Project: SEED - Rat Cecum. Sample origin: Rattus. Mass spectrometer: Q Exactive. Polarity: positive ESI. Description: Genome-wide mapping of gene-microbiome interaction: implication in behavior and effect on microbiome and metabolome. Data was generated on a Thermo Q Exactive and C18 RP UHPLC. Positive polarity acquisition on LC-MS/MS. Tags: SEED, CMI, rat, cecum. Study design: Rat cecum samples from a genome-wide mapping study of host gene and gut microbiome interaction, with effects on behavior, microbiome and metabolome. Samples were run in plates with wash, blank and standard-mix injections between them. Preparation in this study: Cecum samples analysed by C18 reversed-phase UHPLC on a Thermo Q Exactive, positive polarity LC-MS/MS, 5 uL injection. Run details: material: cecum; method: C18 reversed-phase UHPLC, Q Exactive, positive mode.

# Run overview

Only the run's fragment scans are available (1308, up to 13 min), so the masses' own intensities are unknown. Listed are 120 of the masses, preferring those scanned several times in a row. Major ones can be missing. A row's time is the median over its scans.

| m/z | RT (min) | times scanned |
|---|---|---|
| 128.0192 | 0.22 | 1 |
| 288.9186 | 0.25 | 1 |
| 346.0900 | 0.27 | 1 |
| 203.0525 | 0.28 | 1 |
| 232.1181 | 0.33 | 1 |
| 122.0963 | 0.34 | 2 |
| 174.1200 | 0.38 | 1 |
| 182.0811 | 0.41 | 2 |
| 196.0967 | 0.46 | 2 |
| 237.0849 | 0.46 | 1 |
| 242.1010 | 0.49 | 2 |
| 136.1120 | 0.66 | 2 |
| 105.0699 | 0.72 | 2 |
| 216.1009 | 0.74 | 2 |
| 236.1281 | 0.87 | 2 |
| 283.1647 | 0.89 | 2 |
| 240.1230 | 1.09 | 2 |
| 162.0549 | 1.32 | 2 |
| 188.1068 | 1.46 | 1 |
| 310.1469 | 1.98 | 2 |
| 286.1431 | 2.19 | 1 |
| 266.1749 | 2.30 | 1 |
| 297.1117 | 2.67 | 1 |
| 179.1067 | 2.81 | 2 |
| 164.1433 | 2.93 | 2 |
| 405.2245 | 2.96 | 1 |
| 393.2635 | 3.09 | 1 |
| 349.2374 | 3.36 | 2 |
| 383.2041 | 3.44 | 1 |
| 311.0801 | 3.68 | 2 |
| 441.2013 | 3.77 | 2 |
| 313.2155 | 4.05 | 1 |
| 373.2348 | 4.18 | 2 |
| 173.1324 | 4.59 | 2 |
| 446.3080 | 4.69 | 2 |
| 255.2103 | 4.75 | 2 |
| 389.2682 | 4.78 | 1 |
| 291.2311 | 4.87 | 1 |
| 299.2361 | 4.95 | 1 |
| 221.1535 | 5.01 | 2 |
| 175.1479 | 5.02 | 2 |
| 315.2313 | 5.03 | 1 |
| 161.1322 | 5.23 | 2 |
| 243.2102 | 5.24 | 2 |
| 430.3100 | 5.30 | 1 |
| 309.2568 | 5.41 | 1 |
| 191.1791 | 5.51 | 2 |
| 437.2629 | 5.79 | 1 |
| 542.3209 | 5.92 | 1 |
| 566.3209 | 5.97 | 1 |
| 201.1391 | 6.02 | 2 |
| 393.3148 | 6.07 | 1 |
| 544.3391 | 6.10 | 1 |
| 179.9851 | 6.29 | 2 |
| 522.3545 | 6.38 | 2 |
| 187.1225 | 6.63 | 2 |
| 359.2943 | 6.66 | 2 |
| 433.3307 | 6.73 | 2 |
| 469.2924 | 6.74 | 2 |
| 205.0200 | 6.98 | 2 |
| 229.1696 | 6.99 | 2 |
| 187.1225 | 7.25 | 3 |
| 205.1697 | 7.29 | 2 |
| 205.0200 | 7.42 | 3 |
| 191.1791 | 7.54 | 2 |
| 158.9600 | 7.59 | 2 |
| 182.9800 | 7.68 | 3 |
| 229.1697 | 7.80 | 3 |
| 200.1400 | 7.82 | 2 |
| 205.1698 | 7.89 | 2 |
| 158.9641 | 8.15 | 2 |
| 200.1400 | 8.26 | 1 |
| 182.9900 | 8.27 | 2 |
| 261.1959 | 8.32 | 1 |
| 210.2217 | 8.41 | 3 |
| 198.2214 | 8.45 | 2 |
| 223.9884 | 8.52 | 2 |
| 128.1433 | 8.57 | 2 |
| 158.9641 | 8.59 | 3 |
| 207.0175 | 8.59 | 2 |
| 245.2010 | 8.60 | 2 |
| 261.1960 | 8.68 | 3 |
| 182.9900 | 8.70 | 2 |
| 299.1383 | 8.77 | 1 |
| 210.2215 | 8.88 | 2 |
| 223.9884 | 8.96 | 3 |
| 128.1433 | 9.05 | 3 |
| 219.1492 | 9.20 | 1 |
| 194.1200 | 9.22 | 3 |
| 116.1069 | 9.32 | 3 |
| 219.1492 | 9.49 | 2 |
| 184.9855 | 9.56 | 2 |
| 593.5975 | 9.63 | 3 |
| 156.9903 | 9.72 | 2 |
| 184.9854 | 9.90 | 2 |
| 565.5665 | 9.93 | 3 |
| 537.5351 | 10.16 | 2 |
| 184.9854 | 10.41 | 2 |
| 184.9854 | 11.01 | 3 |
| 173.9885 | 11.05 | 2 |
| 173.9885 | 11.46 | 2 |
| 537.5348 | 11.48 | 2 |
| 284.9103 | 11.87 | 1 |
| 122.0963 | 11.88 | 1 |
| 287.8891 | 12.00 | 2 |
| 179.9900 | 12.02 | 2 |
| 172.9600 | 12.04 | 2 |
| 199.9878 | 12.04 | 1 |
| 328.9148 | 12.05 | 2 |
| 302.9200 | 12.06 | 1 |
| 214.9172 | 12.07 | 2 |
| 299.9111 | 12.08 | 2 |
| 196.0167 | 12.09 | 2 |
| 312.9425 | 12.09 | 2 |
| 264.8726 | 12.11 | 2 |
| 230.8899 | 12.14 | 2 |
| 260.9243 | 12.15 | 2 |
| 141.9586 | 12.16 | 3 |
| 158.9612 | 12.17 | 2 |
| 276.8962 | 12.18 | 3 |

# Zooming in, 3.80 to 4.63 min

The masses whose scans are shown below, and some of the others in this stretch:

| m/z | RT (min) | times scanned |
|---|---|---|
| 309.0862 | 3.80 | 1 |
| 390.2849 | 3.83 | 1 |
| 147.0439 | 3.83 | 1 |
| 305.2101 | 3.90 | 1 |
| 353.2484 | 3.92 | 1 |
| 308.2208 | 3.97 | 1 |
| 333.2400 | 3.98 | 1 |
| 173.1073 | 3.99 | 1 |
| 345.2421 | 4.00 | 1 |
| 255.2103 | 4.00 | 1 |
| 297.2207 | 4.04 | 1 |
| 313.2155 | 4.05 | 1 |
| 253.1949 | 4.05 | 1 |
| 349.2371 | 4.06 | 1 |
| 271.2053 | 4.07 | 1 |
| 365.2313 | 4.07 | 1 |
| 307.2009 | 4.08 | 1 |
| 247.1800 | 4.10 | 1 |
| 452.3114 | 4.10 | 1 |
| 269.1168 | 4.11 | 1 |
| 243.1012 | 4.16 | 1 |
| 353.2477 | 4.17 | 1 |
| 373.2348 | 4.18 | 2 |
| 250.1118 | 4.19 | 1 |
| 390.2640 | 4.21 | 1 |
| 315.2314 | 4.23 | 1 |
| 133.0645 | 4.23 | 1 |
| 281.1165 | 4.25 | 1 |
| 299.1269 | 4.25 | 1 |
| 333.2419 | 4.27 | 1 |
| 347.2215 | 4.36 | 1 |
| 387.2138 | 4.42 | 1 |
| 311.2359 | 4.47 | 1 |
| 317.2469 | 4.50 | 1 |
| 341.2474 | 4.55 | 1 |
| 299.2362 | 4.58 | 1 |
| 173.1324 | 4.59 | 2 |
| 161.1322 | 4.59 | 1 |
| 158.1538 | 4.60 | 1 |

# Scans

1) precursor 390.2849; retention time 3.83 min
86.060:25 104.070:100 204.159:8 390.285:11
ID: Tentative formulas, best first: C20H40NO6+, score 0.71. Under C20H40NO6+: assigned ions: 204.159 C10H22NO3+, 104.070 C4H10NO2+, 86.060 C4H8NO+.

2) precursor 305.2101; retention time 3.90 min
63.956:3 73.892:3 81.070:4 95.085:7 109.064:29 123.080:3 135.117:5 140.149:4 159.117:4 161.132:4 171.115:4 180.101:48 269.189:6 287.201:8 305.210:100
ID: C19H29O3+; most likely C19H28O3 as [M+H]+. No structure assigned. This scan alone may not settle the call.
Assigned peaks: 81.070 C6H9+; 95.085 C7H11+; 109.064 C7H9O+ (C12H20O2 lost); 123.080 C8H11O+ (C11H18O2 lost); 135.117 C10H15+ (C9H14O3 lost); 159.117 C12H15+ (C7H14O3 lost); 161.132 C12H17+ (C7H12O3 lost); 269.189 C19H25O+ (2 H2O lost); 287.201 C19H27O2+ (H2O lost); 305.210 precursor
Structure candidates for C19H28O3 [M+H]+, most likely first: 14 alpha-hydroxytestosterone, CC12CCC(=O)C=C1CCC1C2CCC2(C)C(O)CCC12O, p=26%; 16beta,17beta-Dihydroxy-16-methylestr-4-en-3-one, CC1(O)CC2C3CCC4=CC(=O)CCC4C3CCC2(C)C1O, p=7%; something else, p=67%

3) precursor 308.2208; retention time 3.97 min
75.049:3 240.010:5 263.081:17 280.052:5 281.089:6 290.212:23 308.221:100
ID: Composition C18H30NO3+; not identified further. This scan alone may not settle the call.

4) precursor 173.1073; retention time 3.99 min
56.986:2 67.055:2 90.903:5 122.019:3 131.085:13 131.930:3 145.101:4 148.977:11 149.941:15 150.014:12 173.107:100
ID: Composition C11H13N2+; not identified further. This scan alone may not settle the call.

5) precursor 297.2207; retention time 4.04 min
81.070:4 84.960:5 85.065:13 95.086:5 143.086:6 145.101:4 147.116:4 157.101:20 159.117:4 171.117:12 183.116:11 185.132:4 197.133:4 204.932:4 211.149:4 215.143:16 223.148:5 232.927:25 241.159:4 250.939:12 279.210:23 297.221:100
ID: Composition C21H29O+; not identified further. This scan alone may not settle the call.
Assigned peaks: 81.070 C6H9+; 85.065 C5H9O+; 95.086 C7H11+; 143.086 C11H11+ (C10H18O lost); 145.101 C11H13+ (C10H16O lost); 147.116 C11H15+ (C10H14O lost); 157.101 C12H13+ (C9H16O lost); 159.117 C12H15+ (C9H14O lost); 171.117 C13H15+ (C8H14O lost); 183.116 C14H15+ (C7H14O lost); 185.132 C14H17+ (C7H12O lost); 197.133 C15H17+ (C6H12O lost); 215.143 C15H19O+ (C6H10 lost); 223.148 C17H19+ (C4H10O lost); 241.159 C17H21O+ (C4H8 lost); 279.210 C21H27+ (H2O lost); 297.221 precursor

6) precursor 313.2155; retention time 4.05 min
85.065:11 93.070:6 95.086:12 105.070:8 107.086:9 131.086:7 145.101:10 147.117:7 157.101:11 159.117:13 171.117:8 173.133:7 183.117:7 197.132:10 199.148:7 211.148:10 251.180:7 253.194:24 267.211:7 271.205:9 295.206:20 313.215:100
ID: Composition C21H29O2+; not identified further. Likely class: Steroids and steroid derivatives.
Assigned peaks: 85.065 C5H9O+; 93.070 C7H9+; 95.086 C7H11+; 105.070 C8H9+; 107.086 C8H11+; 131.086 C10H11+ (C11H18O2 lost); 145.101 C11H13+ (C10H16O2 lost); 147.117 C11H15+ (C10H14O2 lost); 157.101 C12H13+ (C9H16O2 lost); 159.117 C12H15+ (C9H14O2 lost); 171.117 C13H15+ (C8H14O2 lost); 173.133 C13H17+ (C8H12O2 lost); 183.117 C14H15+ (C7H14O2 lost); 197.132 C15H17+ (C6H12O2 lost); 199.148 C15H19+ (C6H10O2 lost); 211.148 C16H19+ (C5H10O2 lost); 251.180 C19H23+ (C2H6O2 lost); 253.194 C19H25+ (C2H4O2 lost); 267.211 C20H27+ (CH2O2 lost); 271.205 C19H27O+ (C2H2O lost); 295.206 C21H27O+ (H2O lost); 313.215 precursor

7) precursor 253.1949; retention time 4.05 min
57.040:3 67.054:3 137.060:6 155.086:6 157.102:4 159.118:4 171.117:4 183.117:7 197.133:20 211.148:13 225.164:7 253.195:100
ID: Composition C19H25+; not identified further.
Assigned peaks: 67.054 C5H7+ (C14H18 lost); 155.086 C12H11+ (C7H14 lost); 157.102 C12H13+ (C7H12 lost); 171.117 C13H15+ (C6H10 lost); 183.117 C14H15+ (C5H10 lost); 197.133 C15H17+ (C4H8 lost); 211.148 C16H19+ (C3H6 lost); 225.164 C17H21+ (C2H4 lost); 253.195 precursor

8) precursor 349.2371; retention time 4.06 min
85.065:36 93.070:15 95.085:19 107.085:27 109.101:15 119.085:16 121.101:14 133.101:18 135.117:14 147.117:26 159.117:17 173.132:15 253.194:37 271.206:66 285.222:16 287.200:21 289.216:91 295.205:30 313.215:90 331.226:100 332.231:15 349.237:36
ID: C21H33O4+; most likely C21H32O4 as [M+H]+. No structure assigned. Likely class: Steroids and steroid derivatives.
Assigned peaks: 85.065 C5H9O+; 93.070 C7H9+; 95.085 C7H11+; 107.085 C8H11+; 109.101 C8H13+; 119.085 C9H11+; 121.101 C9H13+; 133.101 C10H13+; 135.117 C10H15+; 147.117 C11H15+; 159.117 C12H15+ (C9H18O4 lost); 173.132 C13H17+ (C8H16O4 lost); 271.206 C19H27O+ (C2H6O3 lost); 285.222 C20H29O+ (CH2O2 + H2O lost); 287.200 C19H27O2+ (C2H6O2 lost); 289.216 C19H29O2+ (C2H4O2 lost); 295.205 C21H27O+ (3 H2O lost); 313.215 C21H29O2+ (2 H2O lost); 331.226 C21H31O3+ (H2O lost); 349.237 precursor
Structure candidates for C21H32O4 [M+H]+, most likely first: CC(=O)C1(O)CCC2C3CCC4CC(O)CCC4(C)C3C(=O)CC21C, p=35%; CC(=O)C1CCC2C3CCC4CC(O)C(O)CC4(C)C3C(=O)CC12C, p=9%; Alfadolone, CC12CC(=O)C3C(CCC4CC(O)CCC43C)C1CCC2C(=O)CO, p=8%; CC(=O)C1CCC2C3CCC4CC(=O)C(O)(O)CC4(C)C3CCC12C, p=4%; CC(=O)C1CCC2C3CCC4CC5(O)CCC4(C)C3(O5)C(O)CC12C, p=3%; something else, p=41%

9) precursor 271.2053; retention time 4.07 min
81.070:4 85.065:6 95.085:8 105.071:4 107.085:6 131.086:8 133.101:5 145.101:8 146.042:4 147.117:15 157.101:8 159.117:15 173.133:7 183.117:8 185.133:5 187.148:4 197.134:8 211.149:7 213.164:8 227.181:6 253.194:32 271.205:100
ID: Composition C19H27O+; not identified further. Likely class: Steroids and steroid derivatives.
Assigned peaks: 81.070 C6H9+ (C13H18O lost); 85.065 C5H9O+ (C14H18 lost); 95.085 C7H11+ (C12H16O lost); 105.071 C8H9+ (C11H18O lost); 107.085 C8H11+ (C11H16O lost); 131.086 C10H11+ (C9H16O lost); 133.101 C10H13+ (C9H14O lost); 145.101 C11H13+ (C8H14O lost); 147.117 C11H15+ (C8H12O lost); 157.101 C12H13+ (C7H14O lost); 159.117 C12H15+ (C7H12O lost); 173.133 C13H17+ (C6H10O lost); 183.117 C14H15+ (C5H12O lost); 185.133 C14H17+ (C5H10O lost); 187.148 C14H19+ (C5H8O lost); 211.149 C16H19+ (C3H8O lost); 213.164 C16H21+ (C3H6O lost); 253.194 C19H25+ (H2O lost); 271.205 precursor

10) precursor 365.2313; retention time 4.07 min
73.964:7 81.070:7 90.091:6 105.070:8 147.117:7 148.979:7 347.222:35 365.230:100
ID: Tentative composition C21H33O5+.
Assigned peaks: 81.070 C6H9+; 105.070 C8H9+; 147.117 C11H15+; 347.222 C21H31O4+ (H2O lost); 365.230 precursor
Structure candidates for C21H32O5 [M+H]+, most likely first: CC(C)=CCC(O)C1(O)C(=O)C(C(=O)CC(C)C)C(=O)C1CC=C(C)C, p=9%; CC12CCC(O)CC1C(=O)OCC1C2CCC2(C)C1CCC21OCCO1, p=4%; CC12CCC(O)CC1CC(=O)OC1C2CCC2(C)C1CCC21OCCO1, p=3%; something else, p=84%

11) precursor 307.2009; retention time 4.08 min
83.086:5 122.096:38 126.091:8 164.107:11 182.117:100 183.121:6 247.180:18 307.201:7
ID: Tentative composition C17H27N2O3+.
Assigned peaks: 83.086 C6H11+; 122.096 C8H12N+ (C9H15NO3 lost); 126.091 C7H12NO+ (C10H15NO2 lost); 164.107 C10H14NO+ (C7H13NO2 lost); 182.117 C10H16NO2+ (C7H11NO lost); 247.180 C15H23N2O+ (C2H4O2 lost); 307.201 precursor

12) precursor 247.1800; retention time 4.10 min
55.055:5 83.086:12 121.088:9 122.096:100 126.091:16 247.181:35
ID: Composition C15H23N2O+; not identified further.
Assigned peaks: 55.055 C4H7+ (C11H16N2O lost); 83.086 C6H11+ (C9H12N2O lost); 122.096 C8H12N+ (C7H11NO lost); 126.091 C7H12NO+ (C8H11N lost); 247.181 precursor

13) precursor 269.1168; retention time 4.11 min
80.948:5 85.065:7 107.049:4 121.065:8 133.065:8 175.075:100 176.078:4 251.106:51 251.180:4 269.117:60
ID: Composition C17H17O3+; not identified further.
Assigned peaks: 85.065 C5H9O+ (C12H8O2 lost); 107.049 C7H7O+ (C10H10O2 lost); 121.065 C8H9O+ (C9H8O2 lost); 133.065 C9H9O+ (C8H8O2 lost); 175.075 C11H11O2+ (C6H6O lost); 251.106 C17H15O2+ (H2O lost); 269.117 precursor

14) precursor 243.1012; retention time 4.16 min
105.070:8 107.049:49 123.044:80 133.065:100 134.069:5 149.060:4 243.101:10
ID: Neutral formula C15H14O3 ([M+H]+); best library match Equol, SMILES Oc1ccc(C2COc3cc(O)ccc3C2)cc1. Belongs to Phenylpropanoids and polyketides > Isoflavonoids.
Assigned peaks: 105.070 C8H9+ (C7H6O3 lost); 107.049 C7H7O+ hydroxybenzyl; 123.044 C7H7O2+ (C8H8O lost); 133.065 C9H9O+ (C6H6O2 lost); 149.060 C9H9O2+ (*C1COc2cc(O)ccc2C1); 243.101 precursor

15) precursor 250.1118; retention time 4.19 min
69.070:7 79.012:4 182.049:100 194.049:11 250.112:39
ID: C11H16N5S+; most likely C11H15N5S as [M+H]+. No structure assigned.
Assigned peaks: 69.070 C5H9+ (C6H7N5S lost); 182.049 C6H8N5S+ (C5H8 lost); 194.049 C7H8N5S+ (C4H8 lost); 250.112 precursor
Structure candidates for C11H15N5S [M+H]+, most likely first: N-(3-methylbut-2-enyl)-2-methylsulfanyl-7H-purin-6-amine, CSc1nc(NCC=C(C)C)c2[nH]cnc2n1, p=22%; something else, p=78%

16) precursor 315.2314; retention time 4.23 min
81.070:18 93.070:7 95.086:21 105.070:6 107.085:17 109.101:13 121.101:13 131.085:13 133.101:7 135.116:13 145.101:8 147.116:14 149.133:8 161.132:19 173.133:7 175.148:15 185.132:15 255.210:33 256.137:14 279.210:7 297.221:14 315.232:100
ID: Composition C21H31O2+; not identified further.
Assigned peaks: 81.070 C6H9+; 93.070 C7H9+; 95.086 C7H11+; 105.070 C8H9+; 107.085 C8H11+; 109.101 C8H13+; 121.101 C9H13+ (C12H18O2 lost); 131.085 C10H11+ (C11H20O2 lost); 133.101 C10H13+ (C11H18O2 lost); 135.116 C10H15+ (C11H16O2 lost); 145.101 C11H13+ (C10H18O2 lost); 147.116 C11H15+ (C10H16O2 lost); 149.133 C11H17+ (C10H14O2 lost); 161.132 C12H17+ (C9H14O2 lost); 173.133 C13H17+ (C8H14O2 lost); 175.148 C13H19+ (C8H12O2 lost); 185.132 C14H17+ (C7H14O2 lost); 255.210 C19H27+ (C2H4O2 lost); 279.210 C21H27+ (2 H2O lost); 297.221 C21H29O+ (H2O lost); 315.232 precursor

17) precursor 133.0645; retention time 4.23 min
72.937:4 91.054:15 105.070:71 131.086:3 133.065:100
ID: Composition C9H9O+; not identified further.
Assigned peaks: 91.054 C7H7+ (C2H2O lost); 105.070 C8H9+ (CO lost); 133.065 precursor

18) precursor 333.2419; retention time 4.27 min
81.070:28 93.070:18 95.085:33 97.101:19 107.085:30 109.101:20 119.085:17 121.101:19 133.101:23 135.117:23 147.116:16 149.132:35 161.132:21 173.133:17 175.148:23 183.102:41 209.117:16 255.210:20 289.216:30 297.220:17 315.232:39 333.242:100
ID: Composition C21H33O3+; not identified further.
Assigned peaks: 81.070 C6H9+; 93.070 C7H9+; 95.085 C7H11+; 97.101 C7H13+; 107.085 C8H11+; 109.101 C8H13+; 119.085 C9H11+; 121.101 C9H13+; 133.101 C10H13+; 135.117 C10H15+ (C11H18O3 lost); 147.116 C11H15+ (C10H18O3 lost); 149.132 C11H17+ (C10H16O3 lost); 161.132 C12H17+ (C9H16O3 lost); 173.133 C13H17+ (C8H16O3 lost); 175.148 C13H19+ (C8H14O3 lost); 183.102 C10H15O3+ (C11H18 lost); 209.117 C12H17O3+ (C9H16 lost); 255.210 C19H27+ (C2H6O3 lost); 289.216 C19H29O2+ (C2H4O lost); 297.220 C21H29O+ (2 H2O lost); 315.232 C21H31O2+ (H2O lost); 333.242 precursor

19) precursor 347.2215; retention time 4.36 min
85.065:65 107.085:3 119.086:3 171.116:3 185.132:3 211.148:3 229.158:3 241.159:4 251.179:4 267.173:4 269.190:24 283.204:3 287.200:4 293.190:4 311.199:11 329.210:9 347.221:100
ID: C21H31O4+; most likely C21H30O4 as [M+H]+. No structure assigned. Likely class: Steroids and steroid derivatives.
Assigned peaks: 85.065 C5H9O+; 107.085 C8H11+; 119.086 C9H11+; 185.132 C14H17+ (C7H14O4 lost); 211.148 C16H19+ (C5H12O4 lost); 229.158 C16H21O+ (C5H10O3 lost); 241.159 C17H21O+ (C4H10O3 lost); 251.179 C19H23+; 269.190 C19H25O+ (C2H6O3 lost); 287.200 C19H27O2+ (C2H4O2 lost); 293.190 C21H25O+ (3 H2O lost); 329.210 C21H29O3+ (H2O lost); 347.221 precursor
Structure candidates for C21H30O4 [M+H]+, most likely first: CC(=O)C1CCC2C3=CC(=O)C4CC(O)CCC4(C)C3C(O)CC12C, p=11%; CC(=O)C1CCC2C3=CC(=O)C4CC(O)C(O)CC4(C)C3CCC12C, p=6%; CC(=O)C1CCC2C3C(=O)C=C4CC(O)CCC4(C)C3C(O)CC12C, p=5%; CC(=O)C1CCC2C3CC(O)C4=CC(=O)CC(O)C4(C)C3CCC12C, p=4%; something else, p=74%

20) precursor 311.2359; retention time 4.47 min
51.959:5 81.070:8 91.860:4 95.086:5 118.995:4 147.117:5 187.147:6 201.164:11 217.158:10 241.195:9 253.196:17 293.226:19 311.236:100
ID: Composition C22H31O+; not identified further.
Assigned peaks: 81.070 C6H9+; 95.086 C7H11+; 147.117 C11H15+ (C11H16O lost); 187.147 C14H19+ (C8H12O lost); 201.164 C15H21+ (C7H10O lost); 217.158 C15H21O+ (C7H10 lost); 241.195 C18H25+ (C4H6O lost); 293.226 C22H29+ (H2O lost); 311.236 precursor
Structure candidates for C22H32O2 [M+H-H2O]+, most likely first: CC(C=O)C1CCC2C3=CC=C4CC(O)CCC4(C)C3CCC21C, p=30%; CC#CC1(O)CCC2C3CCC4CC(=O)CCC4(C)C3CCC21C, p=3%; something else, p=67%

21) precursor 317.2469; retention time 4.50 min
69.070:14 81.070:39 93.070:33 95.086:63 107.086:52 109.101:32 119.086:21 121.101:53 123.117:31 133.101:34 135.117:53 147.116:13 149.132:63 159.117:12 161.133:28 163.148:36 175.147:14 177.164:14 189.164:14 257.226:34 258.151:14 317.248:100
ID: Composition C21H33O2+; not identified further.
Assigned peaks: 69.070 C5H9+; 81.070 C6H9+; 93.070 C7H9+; 95.086 C7H11+; 107.086 C8H11+; 109.101 C8H13+; 119.086 C9H11+ (C12H22O2 lost); 121.101 C9H13+ (C12H20O2 lost); 123.117 C9H15+ (C12H18O2 lost); 133.101 C10H13+ (C11H20O2 lost); 135.117 C10H15+ (C11H18O2 lost); 147.116 C11H15+ (C10H18O2 lost); 149.132 C11H17+ (C10H16O2 lost); 159.117 C12H15+ (C9H18O2 lost); 161.133 C12H17+ (C9H16O2 lost); 163.148 C12H19+ (C9H14O2 lost); 175.147 C13H19+ (C8H14O2 lost); 177.164 C13H21+ (C8H12O2 lost); 189.164 C14H21+ (C7H12O2 lost); 257.226 C19H29+ (C2H4O2 lost); 317.248 precursor

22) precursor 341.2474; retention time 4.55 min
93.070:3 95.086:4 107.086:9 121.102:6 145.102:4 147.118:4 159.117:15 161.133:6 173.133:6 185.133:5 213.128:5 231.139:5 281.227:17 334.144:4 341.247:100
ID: Composition C23H33O2+; not identified further. Likely class: Steroids and steroid derivatives.
Assigned peaks: 93.070 C7H9+; 95.086 C7H11+; 107.086 C8H11+; 121.102 C9H13+; 145.102 C11H13+ (C12H20O2 lost); 159.117 C12H15+ (C11H18O2 lost); 161.133 C12H17+ (C11H16O2 lost); 173.133 C13H17+ (C10H16O2 lost); 213.128 C15H17O+ (C8H16O lost); 281.227 C21H29+ (C2H4O2 lost); 341.247 precursor
Structure candidates, most likely first: CC(=O)OC1CCC2(C)C3=CCC4(C)C(C(C)=O)CCC4C3CCC2C1 as [M+H-H2O]+, p=6%; CC=C1CCC2C(=C1C)CC1C2CC=C2CC(OC(C)=O)CCC21C as [M+H]+, p=4%; something else, p=90%

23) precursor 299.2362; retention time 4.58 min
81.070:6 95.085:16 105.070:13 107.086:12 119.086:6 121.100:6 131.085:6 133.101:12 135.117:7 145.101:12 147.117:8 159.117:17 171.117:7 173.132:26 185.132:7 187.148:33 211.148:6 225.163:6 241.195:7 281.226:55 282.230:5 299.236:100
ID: Composition C21H31O+; not identified further. Likely class: Steroids and steroid derivatives.
Assigned peaks: 81.070 C6H9+; 95.085 C7H11+; 105.070 C8H9+ (C13H22O lost); 107.086 C8H11+ (C13H20O lost); 119.086 C9H11+ (C12H20O lost); 121.100 C9H13+ (C12H18O lost); 131.085 C10H11+ (C11H20O lost); 133.101 C10H13+ (C11H18O lost); 135.117 C10H15+ (C11H16O lost); 145.101 C11H13+ (C10H18O lost); 147.117 C11H15+ (C10H16O lost); 159.117 C12H15+ (C9H16O lost); 171.117 C13H15+ (C8H16O lost); 173.132 C13H17+ (C8H14O lost); 185.132 C14H17+ (C7H14O lost); 187.148 C14H19+ (C7H12O lost); 211.148 C16H19+ (C5H12O lost); 225.163 C17H21+ (C4H10O lost); 241.195 C18H25+ (C3H6O lost); 281.226 C21H29+ (H2O lost); 299.236 precursor

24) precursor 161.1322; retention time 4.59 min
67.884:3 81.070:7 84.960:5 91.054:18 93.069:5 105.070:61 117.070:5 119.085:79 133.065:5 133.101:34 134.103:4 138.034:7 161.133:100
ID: Composition C12H17+; not identified further.
Assigned peaks: 81.070 C6H9+ (C6H8 lost); 91.054 C7H7+ (C5H10 lost); 93.069 C7H9+ (C5H8 lost); 105.070 C8H9+ (C4H8 lost); 117.070 C9H9+ (C3H8 lost); 119.085 C9H11+ (C3H6 lost); 133.101 C10H13+ (C2H4 lost); 161.133 precursor

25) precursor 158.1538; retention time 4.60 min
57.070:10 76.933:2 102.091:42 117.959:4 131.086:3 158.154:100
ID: C9H20NO+; most likely C9H19NO as [M+H]+. No structure assigned.
Assigned peaks: 57.070 C4H9+ (C5H11NO lost); 102.091 C5H12NO+ (C4H8 lost); 158.154 precursor

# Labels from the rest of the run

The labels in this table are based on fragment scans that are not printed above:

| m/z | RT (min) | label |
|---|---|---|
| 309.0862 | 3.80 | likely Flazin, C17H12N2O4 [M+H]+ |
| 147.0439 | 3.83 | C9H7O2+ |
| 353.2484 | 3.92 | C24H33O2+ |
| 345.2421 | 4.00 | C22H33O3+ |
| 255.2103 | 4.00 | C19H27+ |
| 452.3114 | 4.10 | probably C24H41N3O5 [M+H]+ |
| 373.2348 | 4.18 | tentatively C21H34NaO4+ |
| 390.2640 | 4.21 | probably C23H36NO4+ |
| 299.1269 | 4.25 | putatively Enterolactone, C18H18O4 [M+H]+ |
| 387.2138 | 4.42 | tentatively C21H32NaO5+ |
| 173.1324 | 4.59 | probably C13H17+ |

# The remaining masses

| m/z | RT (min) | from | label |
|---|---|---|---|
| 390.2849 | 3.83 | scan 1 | unknown |
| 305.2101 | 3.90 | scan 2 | probably C19H28O3 [M+H]+ |
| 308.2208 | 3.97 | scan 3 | probably C18H30NO3+ |
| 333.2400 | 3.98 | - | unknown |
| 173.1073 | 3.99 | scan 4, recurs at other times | probably C11H13N2+ (perhaps background, or a peak's tail) |
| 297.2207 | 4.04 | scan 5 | probably C21H29O+ |
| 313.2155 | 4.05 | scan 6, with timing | probably [M+H-2H2O]+ of the molecule that gives 349.2371 (C21H32O4) |
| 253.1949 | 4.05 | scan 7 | C19H25+ |
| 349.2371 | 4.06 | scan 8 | probably C21H32O4 [M+H]+ |
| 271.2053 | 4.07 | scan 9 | C19H27O+ |
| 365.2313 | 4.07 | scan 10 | tentatively C21H33O5+ |
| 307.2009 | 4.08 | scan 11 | tentatively C17H27N2O3+ |
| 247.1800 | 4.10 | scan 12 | C15H23N2O+ |
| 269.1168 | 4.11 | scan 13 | C17H17O3+ |
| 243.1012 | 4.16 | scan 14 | putatively Equol, C15H14O3 [M+H]+ |
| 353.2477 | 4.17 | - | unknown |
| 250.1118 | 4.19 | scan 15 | probably C11H15N5S [M+H]+ |
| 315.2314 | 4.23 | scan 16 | C21H31O2+ |
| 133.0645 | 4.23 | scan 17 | C9H9O+ |
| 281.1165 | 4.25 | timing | probably [M+H-H2O]+ of the molecule that gives 299.1269 (putatively Enterolactone) |
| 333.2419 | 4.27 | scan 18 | C21H33O3+ |
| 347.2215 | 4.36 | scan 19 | probably C21H30O4 [M+H]+ |
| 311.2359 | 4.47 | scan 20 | C22H31O+ |
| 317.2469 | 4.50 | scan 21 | C21H33O2+ |
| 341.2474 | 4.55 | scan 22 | C23H33O2+ |
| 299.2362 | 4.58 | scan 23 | C21H31O+ |
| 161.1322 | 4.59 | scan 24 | C12H17+ |
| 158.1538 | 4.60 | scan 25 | probably C9H19NO [M+H]+ |

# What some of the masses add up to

- At 4.06 min, 2 masses probably come from one molecule, C21H32O4: 349.2371 [M+H]+ and 313.2155 [M+H-2H2O]+.
- At 4.25 min, 2 masses probably come from one molecule, putatively Enterolactone (C18H18O4): 299.1269 [M+H]+ and 281.1165 [M+H-H2O]+.